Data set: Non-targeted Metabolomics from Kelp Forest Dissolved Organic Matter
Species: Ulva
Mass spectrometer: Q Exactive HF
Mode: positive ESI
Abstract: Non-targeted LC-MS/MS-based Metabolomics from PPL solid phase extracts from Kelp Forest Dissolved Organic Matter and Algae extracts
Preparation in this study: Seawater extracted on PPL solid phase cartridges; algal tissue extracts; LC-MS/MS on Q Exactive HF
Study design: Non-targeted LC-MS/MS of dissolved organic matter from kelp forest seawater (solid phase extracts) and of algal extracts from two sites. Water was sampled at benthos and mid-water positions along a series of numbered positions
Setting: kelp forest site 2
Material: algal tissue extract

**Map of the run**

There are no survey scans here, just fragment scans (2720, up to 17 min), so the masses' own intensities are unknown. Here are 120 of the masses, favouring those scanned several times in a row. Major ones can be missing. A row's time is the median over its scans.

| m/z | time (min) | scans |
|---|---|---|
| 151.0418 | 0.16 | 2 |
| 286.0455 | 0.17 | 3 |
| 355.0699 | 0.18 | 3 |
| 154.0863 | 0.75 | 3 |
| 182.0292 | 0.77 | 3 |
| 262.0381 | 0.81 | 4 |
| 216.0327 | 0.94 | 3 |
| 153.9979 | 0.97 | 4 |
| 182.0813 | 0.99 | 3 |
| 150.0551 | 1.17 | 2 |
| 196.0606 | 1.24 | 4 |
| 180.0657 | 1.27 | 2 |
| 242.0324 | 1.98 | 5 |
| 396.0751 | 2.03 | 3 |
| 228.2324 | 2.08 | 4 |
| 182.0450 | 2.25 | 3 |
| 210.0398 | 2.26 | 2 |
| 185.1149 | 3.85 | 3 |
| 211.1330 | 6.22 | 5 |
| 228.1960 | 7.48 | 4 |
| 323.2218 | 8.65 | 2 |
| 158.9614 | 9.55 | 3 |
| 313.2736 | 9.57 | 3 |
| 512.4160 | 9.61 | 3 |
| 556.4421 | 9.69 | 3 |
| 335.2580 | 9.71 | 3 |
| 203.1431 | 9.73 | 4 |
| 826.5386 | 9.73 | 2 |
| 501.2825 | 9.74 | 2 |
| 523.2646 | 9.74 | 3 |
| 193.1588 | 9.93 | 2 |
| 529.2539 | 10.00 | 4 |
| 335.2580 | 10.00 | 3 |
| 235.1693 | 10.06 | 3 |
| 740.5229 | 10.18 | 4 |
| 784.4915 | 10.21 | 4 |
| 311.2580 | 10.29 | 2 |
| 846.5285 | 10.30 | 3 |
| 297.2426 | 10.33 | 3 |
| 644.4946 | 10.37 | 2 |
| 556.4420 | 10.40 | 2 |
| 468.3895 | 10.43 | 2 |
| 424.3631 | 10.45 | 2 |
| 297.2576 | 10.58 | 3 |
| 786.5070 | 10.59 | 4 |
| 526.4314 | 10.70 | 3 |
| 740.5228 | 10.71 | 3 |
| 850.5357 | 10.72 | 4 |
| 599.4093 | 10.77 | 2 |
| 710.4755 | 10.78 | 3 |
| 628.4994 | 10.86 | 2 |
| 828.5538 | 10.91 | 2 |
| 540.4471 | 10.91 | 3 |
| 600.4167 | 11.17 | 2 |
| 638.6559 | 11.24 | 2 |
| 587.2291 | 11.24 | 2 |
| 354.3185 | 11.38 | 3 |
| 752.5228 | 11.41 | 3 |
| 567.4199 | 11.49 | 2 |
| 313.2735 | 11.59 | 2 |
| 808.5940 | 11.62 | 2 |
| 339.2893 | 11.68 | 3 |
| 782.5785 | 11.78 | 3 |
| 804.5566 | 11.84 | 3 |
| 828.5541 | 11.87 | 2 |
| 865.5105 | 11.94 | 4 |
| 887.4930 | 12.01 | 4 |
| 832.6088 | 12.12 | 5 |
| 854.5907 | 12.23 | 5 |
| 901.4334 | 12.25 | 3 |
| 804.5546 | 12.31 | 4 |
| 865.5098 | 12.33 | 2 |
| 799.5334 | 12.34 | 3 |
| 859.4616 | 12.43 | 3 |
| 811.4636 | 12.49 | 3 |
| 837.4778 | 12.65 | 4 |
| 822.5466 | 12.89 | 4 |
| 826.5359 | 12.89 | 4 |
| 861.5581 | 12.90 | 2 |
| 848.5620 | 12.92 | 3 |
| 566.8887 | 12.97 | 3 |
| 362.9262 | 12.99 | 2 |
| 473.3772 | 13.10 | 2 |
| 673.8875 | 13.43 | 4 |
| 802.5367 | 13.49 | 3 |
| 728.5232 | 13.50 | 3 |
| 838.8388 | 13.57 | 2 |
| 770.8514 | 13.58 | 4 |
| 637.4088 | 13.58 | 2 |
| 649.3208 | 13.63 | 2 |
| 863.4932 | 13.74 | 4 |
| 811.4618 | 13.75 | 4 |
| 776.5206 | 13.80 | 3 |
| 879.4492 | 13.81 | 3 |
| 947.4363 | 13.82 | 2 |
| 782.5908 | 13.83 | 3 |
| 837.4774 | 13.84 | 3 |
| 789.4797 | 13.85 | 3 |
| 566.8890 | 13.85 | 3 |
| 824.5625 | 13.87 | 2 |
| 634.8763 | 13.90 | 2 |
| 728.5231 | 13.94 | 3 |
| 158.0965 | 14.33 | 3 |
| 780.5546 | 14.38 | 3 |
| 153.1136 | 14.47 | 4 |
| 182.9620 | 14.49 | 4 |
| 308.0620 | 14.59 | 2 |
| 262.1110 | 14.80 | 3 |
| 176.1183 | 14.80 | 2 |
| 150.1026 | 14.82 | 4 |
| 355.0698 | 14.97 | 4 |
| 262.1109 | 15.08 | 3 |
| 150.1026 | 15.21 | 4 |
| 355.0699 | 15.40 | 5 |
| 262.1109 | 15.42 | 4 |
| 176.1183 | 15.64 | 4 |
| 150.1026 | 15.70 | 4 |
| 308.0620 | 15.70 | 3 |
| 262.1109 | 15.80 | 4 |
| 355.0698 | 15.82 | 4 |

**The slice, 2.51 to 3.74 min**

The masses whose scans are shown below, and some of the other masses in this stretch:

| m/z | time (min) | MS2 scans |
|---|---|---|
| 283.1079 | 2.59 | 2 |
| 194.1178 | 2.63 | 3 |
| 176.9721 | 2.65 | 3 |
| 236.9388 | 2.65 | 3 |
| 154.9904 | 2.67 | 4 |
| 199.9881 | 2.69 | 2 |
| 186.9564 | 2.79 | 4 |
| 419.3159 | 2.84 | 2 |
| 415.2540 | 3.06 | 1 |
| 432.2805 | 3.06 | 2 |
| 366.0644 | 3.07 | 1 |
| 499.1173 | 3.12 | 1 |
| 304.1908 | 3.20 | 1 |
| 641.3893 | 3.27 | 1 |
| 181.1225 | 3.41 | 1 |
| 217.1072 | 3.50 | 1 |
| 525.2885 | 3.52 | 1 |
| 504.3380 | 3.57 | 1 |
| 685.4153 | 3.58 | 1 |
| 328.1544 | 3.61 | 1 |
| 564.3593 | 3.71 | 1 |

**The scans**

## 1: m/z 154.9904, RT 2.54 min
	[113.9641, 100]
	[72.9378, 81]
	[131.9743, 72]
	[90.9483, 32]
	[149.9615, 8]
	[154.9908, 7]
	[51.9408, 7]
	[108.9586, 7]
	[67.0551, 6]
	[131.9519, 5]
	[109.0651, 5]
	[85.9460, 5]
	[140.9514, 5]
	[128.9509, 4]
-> Likely inorganic or metal-containing ion. (p = 0.80)

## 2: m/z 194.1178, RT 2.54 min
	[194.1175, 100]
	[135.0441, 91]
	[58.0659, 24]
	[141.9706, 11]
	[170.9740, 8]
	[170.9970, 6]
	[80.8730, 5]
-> [M]+ of C11H16NO2; best candidate, uncertain: (4-carboxyphenyl)methyl-trimethylazanium, C[N+](C)(C)Cc1ccc(C(=O)O)cc1. (p = 0.56).
Peak formulas, by exact mass:
194.1175 = C11H16NO2+ (precursor)
135.0441 = C8H7O2+
58.0659 = C3H8N+
Possible structures for C11H16NO2 [M]+ (probability):
(4-carboxyphenyl)methyl-trimethylazanium, C[N+](C)(C)Cc1ccc(C(=O)O)cc1 (0.56)
(3-carboxyphenyl)methyl-trimethylazanium, C[N+](C)(C)Cc1cccc(C(=O)O)c1 (0.06)
something else (0.38)

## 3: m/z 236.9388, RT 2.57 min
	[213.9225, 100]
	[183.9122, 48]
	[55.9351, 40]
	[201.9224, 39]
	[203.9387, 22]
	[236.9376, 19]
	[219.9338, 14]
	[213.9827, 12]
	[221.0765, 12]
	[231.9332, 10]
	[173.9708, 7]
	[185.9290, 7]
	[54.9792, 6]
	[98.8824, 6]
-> Likely inorganic or metal-containing ion. (p = 0.80)

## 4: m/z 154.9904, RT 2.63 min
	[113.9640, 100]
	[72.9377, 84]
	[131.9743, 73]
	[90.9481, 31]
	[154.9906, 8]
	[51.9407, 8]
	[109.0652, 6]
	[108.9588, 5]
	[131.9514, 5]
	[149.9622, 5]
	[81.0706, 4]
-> Likely inorganic or metal-containing ion. (p = 0.80)

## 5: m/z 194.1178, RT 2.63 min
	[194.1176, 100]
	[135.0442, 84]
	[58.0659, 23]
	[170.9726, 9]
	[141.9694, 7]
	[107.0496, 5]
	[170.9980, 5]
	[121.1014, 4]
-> [M]+ of C11H16NO2; best candidate, uncertain: (4-carboxyphenyl)methyl-trimethylazanium, C[N+](C)(C)Cc1ccc(C(=O)O)cc1. (p = 0.57).
Peak formulas, by exact mass:
194.1176 = C11H16NO2+ (precursor)
135.0442 = C8H7O2+
121.1014 = C9H13+
107.0496 = C7H7O+
58.0659 = C3H8N+
Possible structures for C11H16NO2 [M]+ (probability):
(4-carboxyphenyl)methyl-trimethylazanium, C[N+](C)(C)Cc1ccc(C(=O)O)cc1 (0.57)
(3-carboxyphenyl)methyl-trimethylazanium, C[N+](C)(C)Cc1cccc(C(=O)O)c1 (0.06)
something else (0.37)

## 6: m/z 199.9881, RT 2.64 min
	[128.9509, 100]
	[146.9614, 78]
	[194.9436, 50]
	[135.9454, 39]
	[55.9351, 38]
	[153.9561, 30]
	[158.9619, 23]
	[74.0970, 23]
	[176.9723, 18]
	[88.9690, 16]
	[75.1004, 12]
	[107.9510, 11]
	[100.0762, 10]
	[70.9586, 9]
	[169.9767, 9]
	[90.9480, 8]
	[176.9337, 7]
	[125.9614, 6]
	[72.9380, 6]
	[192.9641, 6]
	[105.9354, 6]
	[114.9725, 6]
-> Likely inorganic or metal-containing ion. (p = 0.80)

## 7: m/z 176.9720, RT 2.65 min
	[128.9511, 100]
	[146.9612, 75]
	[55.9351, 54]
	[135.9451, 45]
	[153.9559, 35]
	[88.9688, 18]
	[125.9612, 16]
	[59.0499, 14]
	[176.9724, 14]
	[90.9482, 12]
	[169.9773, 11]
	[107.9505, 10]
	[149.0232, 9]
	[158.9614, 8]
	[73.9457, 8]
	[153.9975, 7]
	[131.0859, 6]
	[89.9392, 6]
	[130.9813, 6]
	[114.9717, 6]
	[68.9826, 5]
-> Likely inorganic or metal-containing ion. (p = 0.80)

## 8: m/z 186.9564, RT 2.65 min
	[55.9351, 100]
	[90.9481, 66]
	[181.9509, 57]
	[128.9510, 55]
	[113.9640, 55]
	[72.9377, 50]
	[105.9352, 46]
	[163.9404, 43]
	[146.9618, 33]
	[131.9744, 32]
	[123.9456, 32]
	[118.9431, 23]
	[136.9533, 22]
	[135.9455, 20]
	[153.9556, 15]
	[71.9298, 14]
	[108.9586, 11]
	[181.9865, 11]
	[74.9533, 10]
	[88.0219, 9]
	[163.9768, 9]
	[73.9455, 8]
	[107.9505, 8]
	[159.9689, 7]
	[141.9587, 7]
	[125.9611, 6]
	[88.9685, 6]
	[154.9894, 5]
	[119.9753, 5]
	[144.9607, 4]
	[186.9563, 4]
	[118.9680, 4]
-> Likely inorganic or metal-containing ion. (p = 0.80)

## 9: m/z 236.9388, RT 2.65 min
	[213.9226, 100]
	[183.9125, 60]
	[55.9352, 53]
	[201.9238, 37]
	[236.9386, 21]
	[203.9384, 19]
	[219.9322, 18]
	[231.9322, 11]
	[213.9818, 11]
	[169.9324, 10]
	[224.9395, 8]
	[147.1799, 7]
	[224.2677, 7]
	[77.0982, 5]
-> Likely inorganic or metal-containing ion. (p = 0.80)

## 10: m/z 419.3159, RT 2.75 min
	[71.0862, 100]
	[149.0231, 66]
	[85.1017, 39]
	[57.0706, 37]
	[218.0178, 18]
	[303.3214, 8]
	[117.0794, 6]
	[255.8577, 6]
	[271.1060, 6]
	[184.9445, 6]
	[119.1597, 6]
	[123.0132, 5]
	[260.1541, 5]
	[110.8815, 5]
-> Ion C26H43O4+, likely [M+H]+ of C26H42O4; structure open. (p = 0.95). Class: Benzene and substituted derivatives.
Peak formulas, by exact mass:
149.0231 = C8H5O3+
85.1017 = C6H13+
71.0862 = C5H11+
57.0706 = C4H9+

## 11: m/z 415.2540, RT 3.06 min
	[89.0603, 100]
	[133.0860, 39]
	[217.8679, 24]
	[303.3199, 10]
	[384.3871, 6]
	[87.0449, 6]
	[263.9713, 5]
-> Likely Nonaethylene glycol, OCCOCCOCCOCCOCCOCCOCCOCCOCCO (C18H38O10, [M+H]+). (p = 0.88).
Peak formulas, by exact mass:
133.0860 = C6H13O3+ from *CCOCCOCCO
89.0603 = C4H9O2+ from *CCOCCO
87.0449 = C4H7O2+
Possible structures for C18H38O10 [M+H]+ (probability):
Nonaethylene glycol, OCCOCCOCCOCCOCCOCCOCCOCCOCCO (0.88)
something else (0.12)

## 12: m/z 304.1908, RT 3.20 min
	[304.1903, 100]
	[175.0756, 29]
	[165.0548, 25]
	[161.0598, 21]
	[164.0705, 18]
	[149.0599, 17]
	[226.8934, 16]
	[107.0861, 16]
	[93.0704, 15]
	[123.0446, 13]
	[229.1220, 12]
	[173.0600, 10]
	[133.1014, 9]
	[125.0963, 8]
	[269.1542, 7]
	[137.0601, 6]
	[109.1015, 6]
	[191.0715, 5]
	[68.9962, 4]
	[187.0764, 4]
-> Best ion formula, uncertain: C18H26NO3+. (p = 0.73).
Peak formulas, by exact mass:
304.1903 = C18H26NO3+ (precursor)
269.1542 = C18H21O2+
191.0715 = C11H11O3+
187.0764 = C12H11O2+
175.0756 = C11H11O2+
173.0600 = C11H9O2+
165.0548 = C9H9O3+
164.0705 = C9H10NO2+
161.0598 = C10H9O2+
149.0599 = C9H9O2+
137.0601 = C8H9O2+
133.1014 = C10H13+
125.0963 = C8H13O+
123.0446 = C7H7O2+
109.1015 = C8H13+
107.0861 = C8H11+
93.0704 = C7H9+

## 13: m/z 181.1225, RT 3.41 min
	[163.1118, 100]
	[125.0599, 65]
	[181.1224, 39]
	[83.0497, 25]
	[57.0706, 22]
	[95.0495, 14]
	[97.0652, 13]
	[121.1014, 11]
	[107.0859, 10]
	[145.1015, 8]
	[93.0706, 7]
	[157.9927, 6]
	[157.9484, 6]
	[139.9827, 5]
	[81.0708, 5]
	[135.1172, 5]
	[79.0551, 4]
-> Ion C11H17O2+, likely [M+H]+ of C11H16O2; structure open. (p = 0.94).
Peak formulas, by exact mass:
181.1224 = C11H17O2+ (precursor)
163.1118 = C11H15O+
145.1015 = C11H13+
135.1172 = C10H15+
125.0599 = C7H9O2+
121.1014 = C9H13+
107.0859 = C8H11+
97.0652 = C6H9O+
95.0495 = C6H7O+
93.0706 = C7H9+
83.0497 = C5H7O+
81.0708 = C6H9+
79.0551 = C6H7+
57.0706 = C4H9+
Possible structures for C11H16O2 [M+H]+ (probability):
3-methyl-1-(7-oxabicyclo[2.2.1]heptan-2-yl)but-2-en-1-one, CC(C)=CC(=O)C1CC2CCC1O2 (0.07)
2,2-dimethyl-5,6,7,8-tetrahydro-3H-chromen-4-one, CC1(C)CC(=O)C2=C(CCCC2)O1 (0.06)
CC(C)=CC(=O)CC1CCCC1=O (in silico) (0.03)
something else (0.84)

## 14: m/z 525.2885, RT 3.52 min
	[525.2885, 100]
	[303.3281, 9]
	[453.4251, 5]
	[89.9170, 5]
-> Ion formula C22H46NaO12+; adduct and structure open. This ion alone may not settle the call.

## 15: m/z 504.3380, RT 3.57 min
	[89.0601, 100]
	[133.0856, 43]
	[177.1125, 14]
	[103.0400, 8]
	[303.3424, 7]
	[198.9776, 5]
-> [M+NH4]+ of C22H46O11; best candidate, uncertain: CCOCCOCCOCCOCCOCCOCCOCCOCCOCCOCCO. (p = 0.61).
Peak formulas, by exact mass:
177.1125 = C8H17O4+
133.0856 = C6H13O3+
103.0400 = C4H7O3+
89.0601 = C4H9O2+
Possible structures for C22H46O11 [M+NH4]+ (probability):
CCOCCOCCOCCOCCOCCOCCOCCOCCOCCOCCO (0.61)
OCCOCCOCCOCCOCCCCOCCOCCOCCOCCOCCO (0.03)
something else (0.36)

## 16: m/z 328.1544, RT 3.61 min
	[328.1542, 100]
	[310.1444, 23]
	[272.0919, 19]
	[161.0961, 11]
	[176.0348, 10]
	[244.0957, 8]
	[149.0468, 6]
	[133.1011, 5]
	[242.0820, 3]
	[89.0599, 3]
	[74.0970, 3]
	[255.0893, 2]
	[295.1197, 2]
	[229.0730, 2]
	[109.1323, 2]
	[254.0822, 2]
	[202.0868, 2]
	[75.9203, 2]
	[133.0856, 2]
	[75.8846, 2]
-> Ion C19H22NO4+, likely [M+H]+ of C19H21NO4; structure open. (p = 0.76).
Peak formulas, by exact mass:
328.1542 = C19H22NO4+ (precursor)
310.1444 = C19H20NO3+
272.0919 = C15H14NO4+
255.0893 = C15H13NO3+•
254.0822 = C15H12NO3+
242.0820 = C14H12NO3+
202.0868 = C12H12NO2+
176.0348 = C9H6NO3+
161.0961 = C11H13O+
149.0468 = C8H7NO2+•
133.1011 = C10H13+
74.0970 = C4H12N+

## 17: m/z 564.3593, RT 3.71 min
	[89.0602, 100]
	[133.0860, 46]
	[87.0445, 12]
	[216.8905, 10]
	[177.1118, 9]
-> C24H50O13, [M+NH4]+: dodecaethylene glycol or an isomer (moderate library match). OCCOCCOCCOCCOCCOCCOCCOCCOCCOCCOCCOCCO.
Peak formulas, by exact mass:
177.1118 = C8H17O4+
133.0860 = C6H13O3+
89.0602 = C4H9O2+
87.0445 = C4H7O2+

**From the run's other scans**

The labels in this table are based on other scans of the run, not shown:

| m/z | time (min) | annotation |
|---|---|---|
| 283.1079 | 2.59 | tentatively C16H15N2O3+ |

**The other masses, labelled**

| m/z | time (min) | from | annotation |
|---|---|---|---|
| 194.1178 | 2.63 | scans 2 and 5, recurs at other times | tentatively (4-carboxyphenyl)methyl-trimethylazanium, C11H16NO2 [M]+, usually a lab contaminant (perhaps background, or a peak's tail) |
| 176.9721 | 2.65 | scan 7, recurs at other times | probably an inorganic or metal-containing ion (perhaps background, or a peak's tail) |
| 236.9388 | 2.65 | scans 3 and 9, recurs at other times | probably an inorganic or metal-containing ion (perhaps background, or a peak's tail) |
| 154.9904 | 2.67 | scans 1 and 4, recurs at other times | probably an inorganic or metal-containing ion (perhaps background, or a peak's tail) |
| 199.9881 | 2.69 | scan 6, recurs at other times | probably an inorganic or metal-containing ion (perhaps background, or a peak's tail) |
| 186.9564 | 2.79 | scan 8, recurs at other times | probably an inorganic or metal-containing ion (perhaps background, or a peak's tail) |
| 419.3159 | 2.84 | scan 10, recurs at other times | probably C26H42O4 [M+H]+ (perhaps background, or a peak's tail) |
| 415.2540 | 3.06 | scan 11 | likely Nonaethylene glycol, C18H38O10 [M+H]+, usually a lab contaminant |
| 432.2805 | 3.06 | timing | probably [M+NH4]+ of the molecule that gives 415.2540 (likely Nonaethylene glycol), usually a lab contaminant |
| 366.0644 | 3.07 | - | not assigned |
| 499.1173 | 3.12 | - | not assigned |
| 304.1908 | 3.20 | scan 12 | tentatively C18H26NO3+ |
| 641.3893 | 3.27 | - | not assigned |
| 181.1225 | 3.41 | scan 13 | probably C11H16O2 [M+H]+ |
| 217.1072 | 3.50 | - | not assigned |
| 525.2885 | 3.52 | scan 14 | probably C22H46NaO12+ |
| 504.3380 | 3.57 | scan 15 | tentatively CCOCCOCCOCCOCCOCCOCCOCCOCCOCCOCCO, C22H46O11 [M+NH4]+, usually a lab contaminant |
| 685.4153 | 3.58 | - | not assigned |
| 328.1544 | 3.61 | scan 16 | probably C19H21NO4 [M+H]+ |
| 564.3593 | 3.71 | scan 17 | tentatively dodecaethylene glycol or an isomer, C24H50O13 [M+NH4]+, usually a lab contaminant |

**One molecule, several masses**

- At 3.06 min, 2 masses probably come from one molecule, likely Nonaethylene glycol (C18H38O10), usually a lab contaminant: 415.2540 [M+H]+ and 432.2805 [M+NH4]+.